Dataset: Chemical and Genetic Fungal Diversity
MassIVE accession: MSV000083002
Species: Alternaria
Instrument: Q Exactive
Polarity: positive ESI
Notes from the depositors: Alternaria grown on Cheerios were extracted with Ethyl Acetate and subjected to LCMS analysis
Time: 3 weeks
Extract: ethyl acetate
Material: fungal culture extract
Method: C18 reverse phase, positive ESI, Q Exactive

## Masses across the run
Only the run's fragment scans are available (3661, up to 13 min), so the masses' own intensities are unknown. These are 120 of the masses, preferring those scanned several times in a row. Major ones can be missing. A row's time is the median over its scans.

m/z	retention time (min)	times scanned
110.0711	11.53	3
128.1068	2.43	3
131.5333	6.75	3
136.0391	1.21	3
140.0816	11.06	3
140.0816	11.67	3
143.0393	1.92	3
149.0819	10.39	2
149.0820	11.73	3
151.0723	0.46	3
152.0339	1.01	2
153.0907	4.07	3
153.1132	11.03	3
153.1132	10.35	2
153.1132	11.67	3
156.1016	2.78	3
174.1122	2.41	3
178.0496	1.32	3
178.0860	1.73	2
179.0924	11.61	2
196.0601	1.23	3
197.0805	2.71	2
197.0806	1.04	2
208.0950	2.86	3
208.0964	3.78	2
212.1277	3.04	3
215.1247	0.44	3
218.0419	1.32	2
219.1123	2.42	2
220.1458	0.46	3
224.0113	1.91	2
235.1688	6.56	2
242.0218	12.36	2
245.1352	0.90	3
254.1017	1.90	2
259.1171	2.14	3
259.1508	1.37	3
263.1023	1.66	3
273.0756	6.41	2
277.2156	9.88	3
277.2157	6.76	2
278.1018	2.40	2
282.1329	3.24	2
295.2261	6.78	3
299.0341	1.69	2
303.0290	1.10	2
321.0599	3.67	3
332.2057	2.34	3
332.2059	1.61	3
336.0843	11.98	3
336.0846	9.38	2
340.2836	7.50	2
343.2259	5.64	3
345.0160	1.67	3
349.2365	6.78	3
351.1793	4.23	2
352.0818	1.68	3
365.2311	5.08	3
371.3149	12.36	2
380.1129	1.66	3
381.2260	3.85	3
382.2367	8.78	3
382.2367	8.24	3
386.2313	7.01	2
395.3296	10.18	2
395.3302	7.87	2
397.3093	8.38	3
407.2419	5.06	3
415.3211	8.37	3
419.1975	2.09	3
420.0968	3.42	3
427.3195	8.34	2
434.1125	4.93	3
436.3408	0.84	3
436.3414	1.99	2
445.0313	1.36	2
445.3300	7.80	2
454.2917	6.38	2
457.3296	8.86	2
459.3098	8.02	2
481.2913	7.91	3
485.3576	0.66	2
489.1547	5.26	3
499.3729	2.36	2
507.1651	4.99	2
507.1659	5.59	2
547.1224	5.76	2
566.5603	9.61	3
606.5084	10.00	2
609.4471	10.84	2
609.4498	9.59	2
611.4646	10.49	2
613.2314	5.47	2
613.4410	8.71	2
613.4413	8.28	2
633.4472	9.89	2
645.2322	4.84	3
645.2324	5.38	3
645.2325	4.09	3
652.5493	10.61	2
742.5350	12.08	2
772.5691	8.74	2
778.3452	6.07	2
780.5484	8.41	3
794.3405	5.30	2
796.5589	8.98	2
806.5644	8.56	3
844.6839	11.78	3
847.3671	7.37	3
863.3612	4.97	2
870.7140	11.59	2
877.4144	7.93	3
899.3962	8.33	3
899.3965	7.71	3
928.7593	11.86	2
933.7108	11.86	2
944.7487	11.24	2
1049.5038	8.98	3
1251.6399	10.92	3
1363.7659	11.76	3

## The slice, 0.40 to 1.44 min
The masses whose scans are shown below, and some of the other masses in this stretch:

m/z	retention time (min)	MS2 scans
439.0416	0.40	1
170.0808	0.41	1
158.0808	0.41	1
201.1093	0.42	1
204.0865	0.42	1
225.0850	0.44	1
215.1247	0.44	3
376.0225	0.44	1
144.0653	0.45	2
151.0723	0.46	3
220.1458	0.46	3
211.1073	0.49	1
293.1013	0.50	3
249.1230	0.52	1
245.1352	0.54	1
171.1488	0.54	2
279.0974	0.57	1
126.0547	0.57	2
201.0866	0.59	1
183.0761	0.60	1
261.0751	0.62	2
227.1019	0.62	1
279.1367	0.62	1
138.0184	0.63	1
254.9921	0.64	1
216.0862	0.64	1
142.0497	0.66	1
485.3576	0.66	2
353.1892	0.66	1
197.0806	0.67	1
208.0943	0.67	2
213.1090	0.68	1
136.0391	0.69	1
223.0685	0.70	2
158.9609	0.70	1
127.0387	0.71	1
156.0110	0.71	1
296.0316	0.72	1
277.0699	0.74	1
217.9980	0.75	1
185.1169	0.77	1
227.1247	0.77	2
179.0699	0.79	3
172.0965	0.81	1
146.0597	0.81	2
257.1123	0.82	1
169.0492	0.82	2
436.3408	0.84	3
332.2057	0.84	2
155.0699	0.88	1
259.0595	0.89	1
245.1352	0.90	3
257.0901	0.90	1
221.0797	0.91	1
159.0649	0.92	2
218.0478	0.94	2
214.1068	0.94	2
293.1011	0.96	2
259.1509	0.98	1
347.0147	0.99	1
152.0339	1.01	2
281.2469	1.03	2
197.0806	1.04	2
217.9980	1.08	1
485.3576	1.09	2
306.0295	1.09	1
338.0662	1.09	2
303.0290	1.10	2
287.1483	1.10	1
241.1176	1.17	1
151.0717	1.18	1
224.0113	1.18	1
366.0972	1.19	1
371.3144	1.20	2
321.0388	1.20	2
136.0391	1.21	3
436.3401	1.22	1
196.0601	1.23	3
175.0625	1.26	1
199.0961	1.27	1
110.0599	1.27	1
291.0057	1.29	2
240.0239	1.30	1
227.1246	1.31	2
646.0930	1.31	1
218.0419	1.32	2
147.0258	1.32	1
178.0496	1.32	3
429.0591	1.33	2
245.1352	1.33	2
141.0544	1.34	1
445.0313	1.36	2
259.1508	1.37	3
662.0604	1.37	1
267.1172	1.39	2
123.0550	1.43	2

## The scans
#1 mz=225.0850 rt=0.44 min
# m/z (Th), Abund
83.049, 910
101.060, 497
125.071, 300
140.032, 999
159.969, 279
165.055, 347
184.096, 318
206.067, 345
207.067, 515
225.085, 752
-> Low-mass fragments fit 125.071 C6H9N2O+, 101.060 C5H9O2+, 83.049 C5H7O+.

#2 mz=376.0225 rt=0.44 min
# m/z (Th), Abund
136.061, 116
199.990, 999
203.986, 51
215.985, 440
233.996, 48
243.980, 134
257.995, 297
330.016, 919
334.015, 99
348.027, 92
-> Mass differences fit CH2O2 to 330.016, C5H8O4 to 243.980, C6H8O6 to 199.990. Low-mass fragments fit 136.061 C5H6N5+.

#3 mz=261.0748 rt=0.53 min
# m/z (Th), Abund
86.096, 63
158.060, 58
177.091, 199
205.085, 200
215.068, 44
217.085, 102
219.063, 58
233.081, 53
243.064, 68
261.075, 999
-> Mass differences fit H2O to 243.064, CO to 233.081, CO2 to 217.085. Low-mass fragments fit 86.096 C5H12N+.

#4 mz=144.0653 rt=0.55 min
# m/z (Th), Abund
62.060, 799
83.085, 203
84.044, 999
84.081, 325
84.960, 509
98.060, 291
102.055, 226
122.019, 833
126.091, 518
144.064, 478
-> Ion formula C6H10NO3+; adduct and structure open.
Peak formulas, by exact mass:
  62.060 C2H8NO+ (loss of C4H2O2)
  84.044 C4H6NO+ (loss of C2H4O2)
  98.060 C5H8NO+ (loss of CH2O2)
  102.055 C4H8NO2+ (loss of C2H2O)
  144.064 precursor

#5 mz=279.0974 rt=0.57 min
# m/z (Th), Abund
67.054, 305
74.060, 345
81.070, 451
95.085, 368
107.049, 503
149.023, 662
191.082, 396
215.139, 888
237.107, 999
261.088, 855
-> Mass differences fit H2O to 261.088. Low-mass fragments fit 107.049 C7H7O+, 95.085 C7H11+, 81.070 C6H9+, 74.060 C3H8NO+, 67.054 C5H7+.

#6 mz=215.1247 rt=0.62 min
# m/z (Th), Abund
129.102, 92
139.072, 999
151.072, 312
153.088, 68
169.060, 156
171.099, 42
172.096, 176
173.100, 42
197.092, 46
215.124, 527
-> Tentatively 2-N,4-N-bis(methoxymethyl)-1,3,5-triazine-2,4,6-triamine, COCNc1nc(N)nc(NCOC)n1 (C7H14N6O2, [M+H]+). Likely class: Triazines.
Structure candidates for C7H14N6O2 [M+H]+, most likely first:
  2-N,4-N-bis(methoxymethyl)-1,3,5-triazine-2,4,6-triamine, COCNc1nc(N)nc(NCOC)n1, p=64%
  2-N,2-N-bis(methoxymethyl)-1,3,5-triazine-2,4,6-triamine, COCN(COC)c1nc(N)nc(N)n1, p=10%
  none of these, p=26%

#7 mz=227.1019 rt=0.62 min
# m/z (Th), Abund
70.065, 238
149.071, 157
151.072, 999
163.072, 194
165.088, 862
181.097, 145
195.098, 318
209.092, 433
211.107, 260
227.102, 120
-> Likely formula C10H14N2O4 ([M+H]+, ion C10H15N2O4+).

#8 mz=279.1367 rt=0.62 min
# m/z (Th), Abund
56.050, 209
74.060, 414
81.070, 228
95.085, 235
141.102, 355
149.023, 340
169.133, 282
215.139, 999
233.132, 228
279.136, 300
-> Mass differences fit CH2O2 to 233.132. Ranked ion formulas (unconfirmed): C11H23N2O4S+, score 0.83. The first would be C11H22N2O4S as [M+H]+. If C11H23N2O4S+: fragment formulas: 233.132 C10H21N2O2S+, 215.139 C10H19N2O3+, 169.133 C9H17N2O+, 149.023 C8H5O3+, 141.102 C7H13N2O+, 95.085 C7H11+, 81.070 C6H9+, 74.060 C3H8NO+, 56.050 C3H6N+.

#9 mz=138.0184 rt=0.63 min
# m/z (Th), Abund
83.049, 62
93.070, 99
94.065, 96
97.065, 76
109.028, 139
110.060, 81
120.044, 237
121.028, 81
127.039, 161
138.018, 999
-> Tentative composition C6H4NO3+. Possibly formed in the source.

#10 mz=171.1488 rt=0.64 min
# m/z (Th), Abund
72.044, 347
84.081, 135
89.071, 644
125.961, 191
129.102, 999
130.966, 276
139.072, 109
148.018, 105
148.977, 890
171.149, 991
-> Likely formula C9H18N2O ([M+H]+, ion C9H19N2O+).
Structure candidates for C9H18N2O [M+H]+, most likely first:
  3-Cyclohexyl-1,1-dimethylurea, CN(C)C(=O)NC1CCCCC1, p=18%
  none of these, p=82%
Peak formulas, by exact mass:
  72.044 C3H6NO+ (loss of C6H13N)
  84.081 C5H10N+ (loss of C4H9NO)
  89.071 C3H9N2O+ (loss of C6H10)
  129.102 C6H13N2O+ (loss of C3H6)
  171.149 precursor

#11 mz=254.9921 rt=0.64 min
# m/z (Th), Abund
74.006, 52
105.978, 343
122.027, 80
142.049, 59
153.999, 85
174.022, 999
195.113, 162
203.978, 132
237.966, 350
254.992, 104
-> Likely formula C6H10N2O3S3 ([M+H]+, ion C6H11N2O3S3+).
Structure candidates for C6H10N2O3S3 [M+H]+, most likely first:
  NC1CSSSCC(C(=O)O)NC1=O (in silico), p=11%
  none of these, p=89%
Peak formulas, by exact mass:
  74.006 C2H4NS+
  105.978 C2H4NS2+
  122.027 C3H8NO2S+
  153.999 C3H8NO2S2+
  174.022 C6H8NO3S+ (loss of H3NS2)
  203.978 C6H6NO3S2+
  237.966 C6H8NO3S3+ (loss of NH3)
  254.992 precursor

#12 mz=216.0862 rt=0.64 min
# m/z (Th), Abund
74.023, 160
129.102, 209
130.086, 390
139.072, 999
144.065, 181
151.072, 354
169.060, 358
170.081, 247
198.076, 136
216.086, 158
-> Likely formula C9H13NO5 ([M+H]+, ion C9H14NO5+).

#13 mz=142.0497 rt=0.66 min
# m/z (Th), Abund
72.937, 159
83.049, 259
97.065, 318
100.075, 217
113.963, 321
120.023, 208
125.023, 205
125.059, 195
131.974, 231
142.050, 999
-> Ion formula C6H8NO3+; adduct and structure open. A better scan would help confirm this.

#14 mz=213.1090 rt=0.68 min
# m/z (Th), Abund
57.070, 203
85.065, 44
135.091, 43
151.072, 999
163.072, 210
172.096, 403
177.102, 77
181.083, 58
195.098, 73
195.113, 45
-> Tentative composition C9H18NaO4+. This ion alone may not settle the call.
Peak formulas, by exact mass:
  57.070 C4H9+
  85.065 C5H9O+
  151.072 C7H12NaO2+ (loss of C2H6O2)
  181.083 C8H14NaO3+ (loss of CH4O)
  195.098 C9H16NaO3+ (loss of H2O)

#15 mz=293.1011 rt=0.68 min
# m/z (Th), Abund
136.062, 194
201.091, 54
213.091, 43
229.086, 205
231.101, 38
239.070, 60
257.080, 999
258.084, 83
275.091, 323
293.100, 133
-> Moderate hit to Altenuene, COc1cc(O)c2c(c1)C1=CC(O)C(O)CC1(C)OC2=O; C15H16O6 as [M+H]+. The formula is firmer than the structure. Compound class: Organoheterocyclic compounds > Benzopyrans.
Peak formulas, by exact mass:
  201.091 C13H13O2+ (loss of C2H4O4)
  213.091 C14H13O2+ (loss of CH4O4)
  229.086 C14H13O3+ (loss of CH2O2 + H2O)
  231.101 C14H15O3+ (loss of CH2O3)
  239.070 C15H11O3+ (loss of 3 H2O)
  257.080 C15H13O4+ (loss of 2 H2O)
  275.091 C15H15O5+ (loss of H2O)
  293.100 precursor

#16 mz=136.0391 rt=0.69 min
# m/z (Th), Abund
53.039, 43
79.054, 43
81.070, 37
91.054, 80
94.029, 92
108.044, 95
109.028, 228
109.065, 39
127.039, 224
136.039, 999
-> Ion formula C7H6NO2+; adduct and structure open.

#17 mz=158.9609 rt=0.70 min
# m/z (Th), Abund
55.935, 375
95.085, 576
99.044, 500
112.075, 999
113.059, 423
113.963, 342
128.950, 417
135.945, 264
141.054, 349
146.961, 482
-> Likely iron adduct ion: FeC3H5NO3+. A better scan would help confirm this.

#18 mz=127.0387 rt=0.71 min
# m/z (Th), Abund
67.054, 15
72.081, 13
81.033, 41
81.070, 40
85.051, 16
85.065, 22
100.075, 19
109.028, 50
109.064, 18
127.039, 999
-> Ion formula C6H7O3+; adduct and structure open.

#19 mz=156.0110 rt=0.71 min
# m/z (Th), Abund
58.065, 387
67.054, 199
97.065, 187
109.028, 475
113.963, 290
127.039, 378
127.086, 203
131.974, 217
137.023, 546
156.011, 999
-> Ion formula C6H6NO2S+; adduct and structure open. This ion alone may not settle the call.

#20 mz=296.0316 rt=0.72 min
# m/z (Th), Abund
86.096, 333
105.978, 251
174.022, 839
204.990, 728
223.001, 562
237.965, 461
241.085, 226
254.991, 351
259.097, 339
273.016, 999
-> Low-mass fragments fit 86.096 C5H12N+.

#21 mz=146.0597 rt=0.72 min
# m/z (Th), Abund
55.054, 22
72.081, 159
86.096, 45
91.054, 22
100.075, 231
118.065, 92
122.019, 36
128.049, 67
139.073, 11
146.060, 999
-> Ion formula C9H8NO+; adduct and structure open. A better scan would help confirm this.

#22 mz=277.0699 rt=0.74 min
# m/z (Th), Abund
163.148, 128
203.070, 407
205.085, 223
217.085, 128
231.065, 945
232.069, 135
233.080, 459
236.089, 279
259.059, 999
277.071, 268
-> Likely formula C14H12O6 ([M+H]+, ion C14H13O6+).
Peak formulas, by exact mass:
  203.070 C12H11O3+ (loss of C2H2O3)
  205.085 C12H13O3+ (loss of C2O3)
  231.065 C13H11O4+ (loss of CH2O2)
  233.080 C13H13O4+ (loss of CO2)
  259.059 C14H11O5+ (loss of H2O)
  277.071 precursor

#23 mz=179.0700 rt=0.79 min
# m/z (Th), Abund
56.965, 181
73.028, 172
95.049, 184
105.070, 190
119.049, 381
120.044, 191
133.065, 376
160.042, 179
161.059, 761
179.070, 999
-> Likely formula C10H10O3 ([M+H]+, ion C10H11O3+).
Peak formulas, by exact mass:
  73.028 C3H5O2+
  95.049 C6H7O+ (loss of C4H4O2)
  105.070 C8H9+ (loss of C2H2O3)
  119.049 C8H7O+ (loss of C2H4O2)
  133.065 C9H9O+ (loss of CH2O2)
  161.059 C10H9O2+ (loss of H2O)
  179.070 precursor

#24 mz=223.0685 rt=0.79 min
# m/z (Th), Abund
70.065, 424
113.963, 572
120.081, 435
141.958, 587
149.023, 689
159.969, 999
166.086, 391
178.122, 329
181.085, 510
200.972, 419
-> Tentative composition C8H12N2NaO4+. This ion alone may not settle the call. Some main peaks are unassigned, so the spectrum may be mixed.

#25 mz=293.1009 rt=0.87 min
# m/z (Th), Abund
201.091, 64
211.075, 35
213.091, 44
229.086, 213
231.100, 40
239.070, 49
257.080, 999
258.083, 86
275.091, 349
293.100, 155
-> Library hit: Altenuene; C15H16O6; [M+H]+; COc1cc(O)c2c(c1)C1=CC(O)C(O)CC1(C)OC2=O. (Organoheterocyclic compounds / Benzopyrans).
Peak formulas, by exact mass:
  213.091 C14H13O2+ (loss of CH4O4)
  229.086 C14H13O3+ (loss of CH2O2 + H2O)
  231.100 C14H15O3+ (loss of CH2O3)
  239.070 C15H11O3+ (loss of 3 H2O)
  257.080 C15H13O4+ (loss of 2 H2O)
  275.091 C15H15O5+ (loss of H2O)
  293.100 precursor

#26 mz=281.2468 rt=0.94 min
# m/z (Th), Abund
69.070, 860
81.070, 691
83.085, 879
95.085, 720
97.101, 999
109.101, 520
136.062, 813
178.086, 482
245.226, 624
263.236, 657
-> Ion formula C18H33O2+; adduct and structure open. Likely class: Fatty Acyls.
Peak formulas, by exact mass:
  69.070 C5H9+
  81.070 C6H9+
  83.085 C6H11+
  95.085 C7H11+
  97.101 C7H13+
  109.101 C8H13+
  245.226 C18H29+ (loss of 2 H2O)
  263.236 C18H31O+ (loss of H2O)

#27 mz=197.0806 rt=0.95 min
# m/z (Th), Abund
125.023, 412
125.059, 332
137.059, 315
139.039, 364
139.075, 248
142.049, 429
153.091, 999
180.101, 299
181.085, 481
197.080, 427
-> Ion formula C10H13O4+; adduct and structure open.
Peak formulas, by exact mass:
  125.023 C6H5O3+ (loss of C4H8O)
  125.059 C7H9O2+ (loss of C3H4O2)
  137.059 C8H9O2+ (loss of C2H4O2)
  139.039 C7H7O3+ (loss of C3H6O)
  139.075 C8H11O2+ (loss of C2H2O2)
  153.091 C9H13O2+ (loss of CO2)
  197.080 precursor

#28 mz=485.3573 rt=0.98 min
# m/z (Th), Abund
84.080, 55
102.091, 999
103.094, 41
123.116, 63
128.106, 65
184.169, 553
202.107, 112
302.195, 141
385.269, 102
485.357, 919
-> Likely formula C26H48N2O6 ([M+H]+, ion C26H49N2O6+). Likely class: Piperidines.
Structure candidates for C26H48N2O6 [M+H]+, most likely first:
  CC1(C)CC(OC(=O)CCC(=O)OC2CC(C)(C)N(CCO)C(C)(C)C2)CC(C)(C)N1CCO, p=49%
  CCON1C(C)(C)CC(OC(=O)CCC(=O)OC2CC(C)(C)N(OCC)C(C)(C)C2)CC1(C)C, p=5%
  none of these, p=46%
Peak formulas, by exact mass:
  84.080 C5H10N+
  102.091 C5H12NO+
  123.116 C9H15+
  128.106 C7H14NO+
  184.169 C11H22NO+
  202.107 C9H16NO4+
  302.195 C15H28NO5+
  385.269 C20H37N2O5+
  485.357 precursor

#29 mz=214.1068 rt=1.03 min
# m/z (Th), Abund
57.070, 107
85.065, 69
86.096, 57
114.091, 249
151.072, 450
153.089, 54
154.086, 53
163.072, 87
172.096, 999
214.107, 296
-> Ion formula C10H16NO4+; adduct and structure open.
Peak formulas, by exact mass:
  57.070 C4H9+
  85.065 C5H9O+
  86.096 C5H12N+
  114.091 C6H12NO+
  154.086 C8H12NO2+ (loss of C2H4O2)
  172.096 C8H14NO3+ (loss of C2H2O)
  214.107 precursor

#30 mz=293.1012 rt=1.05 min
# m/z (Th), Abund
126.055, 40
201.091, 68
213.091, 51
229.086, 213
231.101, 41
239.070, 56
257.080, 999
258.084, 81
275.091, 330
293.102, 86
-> Altenuene, C15H16O6, [M+H]+, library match (level 2). SMILES COc1cc(O)c2c(c1)C1=CC(O)C(O)CC1(C)OC2=O. Belongs to Benzopyrans.
Peak formulas, by exact mass:
  201.091 C13H13O2+ (loss of C2H4O4)
  213.091 C14H13O2+ (loss of CH4O4)
  229.086 C14H13O3+ (loss of CH2O2 + H2O)
  231.101 C14H15O3+ (loss of CH2O3)
  239.070 C15H11O3+ (loss of 3 H2O)
  257.080 C15H13O4+ (loss of 2 H2O)
  275.091 C15H15O5+ (loss of H2O)
  293.102 precursor

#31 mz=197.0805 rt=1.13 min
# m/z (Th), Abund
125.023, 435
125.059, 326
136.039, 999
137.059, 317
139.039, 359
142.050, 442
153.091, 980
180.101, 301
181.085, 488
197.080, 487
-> Ion formula C10H13O4+; adduct and structure open.
Peak formulas, by exact mass:
  125.023 C6H5O3+ (loss of C4H8O)
  125.059 C7H9O2+ (loss of C3H4O2)
  137.059 C8H9O2+ (loss of C2H4O2)
  139.039 C7H7O3+ (loss of C3H6O)
  153.091 C9H13O2+ (loss of CO2)
  197.080 precursor

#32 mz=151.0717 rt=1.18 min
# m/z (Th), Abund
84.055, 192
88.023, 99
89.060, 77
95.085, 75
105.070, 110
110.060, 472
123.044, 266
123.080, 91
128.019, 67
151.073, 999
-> Low-mass fragments fit 95.085 C7H11+, 89.060 C4H9O2+, 84.055 C3H6N3+.

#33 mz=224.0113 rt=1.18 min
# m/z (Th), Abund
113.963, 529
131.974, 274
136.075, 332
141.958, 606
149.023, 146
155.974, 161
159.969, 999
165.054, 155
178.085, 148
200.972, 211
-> Likely iron adduct ion: FeC7H10N3O2+.

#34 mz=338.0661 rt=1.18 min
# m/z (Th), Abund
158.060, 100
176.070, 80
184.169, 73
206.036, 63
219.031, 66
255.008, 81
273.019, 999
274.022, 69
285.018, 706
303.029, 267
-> Likely formula C12H14Cl2N2O4 ([M+NH4]+, ion C12H18Cl2N3O4+). Likely class: Benzene and substituted derivatives.
Structure candidates for C12H14Cl2N2O4 [M+NH4]+, most likely first:
  NC(=O)c1ccc(C(O)C(CO)NC(=O)C(Cl)Cl)cc1, p=18%
  O=CNc1ccc(C(O)C(CO)NC(=O)C(Cl)Cl)cc1 (in silico), p=12%
  none of these, p=70%
Peak formulas, by exact mass:
  158.060 C10H8NO+
  176.070 C10H10NO2+
  206.036 C11H9ClNO+
  219.031 C11H8ClN2O+
  255.008 C11H9Cl2N2O+
  273.019 C11H11Cl2N2O2+
  285.018 C12H11Cl2N2O2+ (loss of 2 H2O + NH3)
  303.029 C12H13Cl2N2O3+ (loss of H2O + NH3)

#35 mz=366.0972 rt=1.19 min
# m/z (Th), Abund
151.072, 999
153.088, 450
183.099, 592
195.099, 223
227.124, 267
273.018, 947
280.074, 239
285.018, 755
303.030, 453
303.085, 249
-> No confident match or formula.

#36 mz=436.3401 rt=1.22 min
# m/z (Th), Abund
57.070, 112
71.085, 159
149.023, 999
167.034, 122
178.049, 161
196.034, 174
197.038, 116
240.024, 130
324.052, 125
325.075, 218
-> Tentative composition C26H46NO4+. A better scan would help confirm this.
Structure candidates for C26H42O4 [M+NH4]+, most likely first:
  Dinonyl phthalate, CCCCCCCCCOC(=O)c1ccccc1C(=O)OCCCCCCCCC, p=7%
  Octyl decyl phthalate, CCCCCCCCCCOC(=O)c1ccccc1C(=O)OCCCCCCCC, p=3%
  none of these, p=90%
Peak formulas, by exact mass:
  57.070 C4H9+
  71.085 C5H11+
  149.023 C8H5O3+
  167.034 C8H7O4+
  178.049 C9H8NO3+

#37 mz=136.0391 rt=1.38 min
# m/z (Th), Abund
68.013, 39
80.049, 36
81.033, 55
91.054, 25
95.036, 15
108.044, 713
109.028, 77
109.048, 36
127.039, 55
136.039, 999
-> Ion formula C7H6NO2+; adduct and structure open.
Peak formulas, by exact mass:
  68.013 C3H2NO+ (loss of C4H4O)
  80.049 C5H6N+ (loss of C2O2)
  81.033 C5H5O+ (loss of C2HNO)
  108.044 C6H6NO+ (loss of CO)
  109.028 C6H5O2+ (loss of HCN)
  136.039 precursor

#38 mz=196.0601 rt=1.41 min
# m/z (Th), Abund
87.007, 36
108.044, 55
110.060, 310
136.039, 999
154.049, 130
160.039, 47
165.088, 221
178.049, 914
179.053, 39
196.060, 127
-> Likely formula C9H9NO4 ([M+H]+, ion C9H10NO4+).
Peak formulas, by exact mass:
  108.044 C6H6NO+ (loss of C3H4O3)
  110.060 C6H8NO+ (loss of C3H2O3)
  136.039 C7H6NO2+ (loss of C2H4O2)
  154.049 C7H8NO3+ (loss of C2H2O)
  160.039 C9H6NO2+ (loss of 2 H2O)
  178.049 C9H8NO3+ (loss of H2O)
  196.060 precursor

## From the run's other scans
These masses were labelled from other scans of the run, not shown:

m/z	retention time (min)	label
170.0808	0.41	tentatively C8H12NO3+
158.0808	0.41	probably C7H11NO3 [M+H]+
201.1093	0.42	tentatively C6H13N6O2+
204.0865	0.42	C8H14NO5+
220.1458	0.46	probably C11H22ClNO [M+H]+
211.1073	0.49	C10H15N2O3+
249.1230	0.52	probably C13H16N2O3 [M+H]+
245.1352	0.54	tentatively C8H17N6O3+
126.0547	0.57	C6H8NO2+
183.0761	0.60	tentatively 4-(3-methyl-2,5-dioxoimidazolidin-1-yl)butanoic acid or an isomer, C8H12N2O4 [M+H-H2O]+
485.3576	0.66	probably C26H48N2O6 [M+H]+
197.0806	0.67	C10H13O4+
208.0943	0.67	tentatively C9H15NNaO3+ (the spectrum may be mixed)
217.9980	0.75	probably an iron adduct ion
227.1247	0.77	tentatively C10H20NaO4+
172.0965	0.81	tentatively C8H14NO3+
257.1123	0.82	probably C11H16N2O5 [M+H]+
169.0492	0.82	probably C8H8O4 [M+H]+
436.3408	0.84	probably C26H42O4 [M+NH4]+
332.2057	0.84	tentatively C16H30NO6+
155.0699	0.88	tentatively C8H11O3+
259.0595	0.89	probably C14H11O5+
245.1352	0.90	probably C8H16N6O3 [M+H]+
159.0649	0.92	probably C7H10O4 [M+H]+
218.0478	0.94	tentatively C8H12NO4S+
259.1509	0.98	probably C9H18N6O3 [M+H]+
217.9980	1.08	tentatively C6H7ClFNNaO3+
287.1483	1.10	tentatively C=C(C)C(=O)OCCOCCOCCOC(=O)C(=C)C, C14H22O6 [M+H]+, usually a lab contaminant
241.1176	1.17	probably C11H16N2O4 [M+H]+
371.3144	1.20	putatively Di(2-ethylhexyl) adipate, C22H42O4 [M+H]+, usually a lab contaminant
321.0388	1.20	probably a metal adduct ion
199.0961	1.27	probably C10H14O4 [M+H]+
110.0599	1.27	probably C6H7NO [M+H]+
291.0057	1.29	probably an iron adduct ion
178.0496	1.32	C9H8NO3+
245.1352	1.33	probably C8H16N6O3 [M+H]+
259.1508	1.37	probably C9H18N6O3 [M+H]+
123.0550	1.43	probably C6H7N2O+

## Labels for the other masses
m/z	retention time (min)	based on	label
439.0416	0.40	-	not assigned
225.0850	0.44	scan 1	not assigned
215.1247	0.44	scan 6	tentatively 2-N,4-N-bis(methoxymethyl)-1,3,5-triazine-2,4,6-triamine, C7H14N6O2 [M+H]+, usually a lab contaminant
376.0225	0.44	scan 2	not assigned
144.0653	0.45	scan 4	C6H10NO3+
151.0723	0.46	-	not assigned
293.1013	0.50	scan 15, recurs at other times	tentatively Altenuene or an isomer, C15H16O6 [M+H]+ (perhaps background, or a peak's tail)
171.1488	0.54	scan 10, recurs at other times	probably C9H18N2O [M+H]+ (perhaps background, or a peak's tail)
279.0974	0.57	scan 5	not assigned
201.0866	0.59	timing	probably [M+H]+ of the molecule that gives 183.0761 (C8H12N2O4)
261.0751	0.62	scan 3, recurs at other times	not assigned (perhaps background, or a peak's tail)
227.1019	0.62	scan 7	probably C10H14N2O4 [M+H]+
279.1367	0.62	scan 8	not assigned
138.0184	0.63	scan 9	tentatively C6H4NO3+
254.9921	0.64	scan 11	probably C6H10N2O3S3 [M+H]+
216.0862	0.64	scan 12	probably C9H13NO5 [M+H]+
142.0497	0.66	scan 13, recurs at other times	probably C6H8NO3+ (perhaps background, or a peak's tail)
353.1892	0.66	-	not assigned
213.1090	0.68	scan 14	tentatively C9H18NaO4+
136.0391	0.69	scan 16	probably C7H6NO2+
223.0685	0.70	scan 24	tentatively C8H12N2NaO4+ (the spectrum may be mixed)
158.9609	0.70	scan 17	probably an iron adduct ion
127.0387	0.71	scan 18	probably C6H7O3+
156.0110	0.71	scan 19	probably C6H6NO2S+
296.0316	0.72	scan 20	not assigned
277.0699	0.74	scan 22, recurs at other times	probably C14H12O6 [M+H]+ (perhaps background, or a peak's tail)
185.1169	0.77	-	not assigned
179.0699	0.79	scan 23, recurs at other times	probably C10H10O3 [M+H]+ (perhaps background, or a peak's tail)
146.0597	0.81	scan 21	probably C9H8NO+
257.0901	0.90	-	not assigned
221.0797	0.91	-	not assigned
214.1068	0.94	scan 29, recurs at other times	C10H16NO4+ (perhaps background, or a peak's tail)
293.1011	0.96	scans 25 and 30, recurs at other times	putatively Altenuene, C15H16O6 [M+H]+ (perhaps background, or a peak's tail)
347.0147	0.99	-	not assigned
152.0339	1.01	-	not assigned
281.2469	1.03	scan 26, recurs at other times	C18H33O2+ (perhaps background, or a peak's tail)
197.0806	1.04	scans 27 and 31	C10H13O4+
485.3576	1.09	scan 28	probably C26H48N2O6 [M+H]+
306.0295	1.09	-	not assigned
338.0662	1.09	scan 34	probably C12H14Cl2N2O4 [M+NH4]+
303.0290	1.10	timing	probably [M+H-H2O]+ of the molecule that gives 338.0662 (C12H14Cl2N2O4)
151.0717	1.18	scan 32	not assigned
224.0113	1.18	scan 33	probably an iron adduct ion
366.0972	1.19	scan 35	not assigned
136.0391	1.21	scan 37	C7H6NO2+
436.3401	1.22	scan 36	tentatively C26H46NO4+
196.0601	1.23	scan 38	probably C9H9NO4 [M+H]+
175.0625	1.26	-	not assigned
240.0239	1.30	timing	probably [M+2Na-H]+ of the molecule that gives 196.0601 (C9H9NO4)
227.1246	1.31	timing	probably [M+H-H2O]+ of the molecule that gives 245.1352 (C8H16N6O3)
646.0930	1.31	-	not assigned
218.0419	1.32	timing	probably [M+Na]+ of the molecule that gives 196.0601 (C9H9NO4)
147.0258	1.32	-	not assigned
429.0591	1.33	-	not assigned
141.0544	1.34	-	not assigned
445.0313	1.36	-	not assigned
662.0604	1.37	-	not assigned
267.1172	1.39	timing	probably [M+Na]+ of the molecule that gives 245.1352 (C8H16N6O3)

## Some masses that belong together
- At 0.60 min, 2 masses probably come from one molecule, tentatively 4-(3-methyl-2,5-dioxoimidazolidin-1-yl)butanoic acid or an isomer (C8H12N2O4): 183.0761 [M+H-H2O]+ and 201.0866 [M+H]+.
- At 1.09 min, 2 masses probably come from one molecule, C12H14Cl2N2O4: 338.0662 [M+NH4]+ and 303.0290 [M+H-H2O]+.
- At 1.23 min, 3 masses probably come from one molecule, C9H9NO4: 196.0601 [M+H]+, 218.0419 [M+Na]+ and 240.0239 [M+2Na-H]+.
- At 1.33 min, 3 masses probably come from one molecule, C8H16N6O3: 245.1352 [M+H]+, 267.1172 [M+Na]+ and 227.1246 [M+H-H2O]+.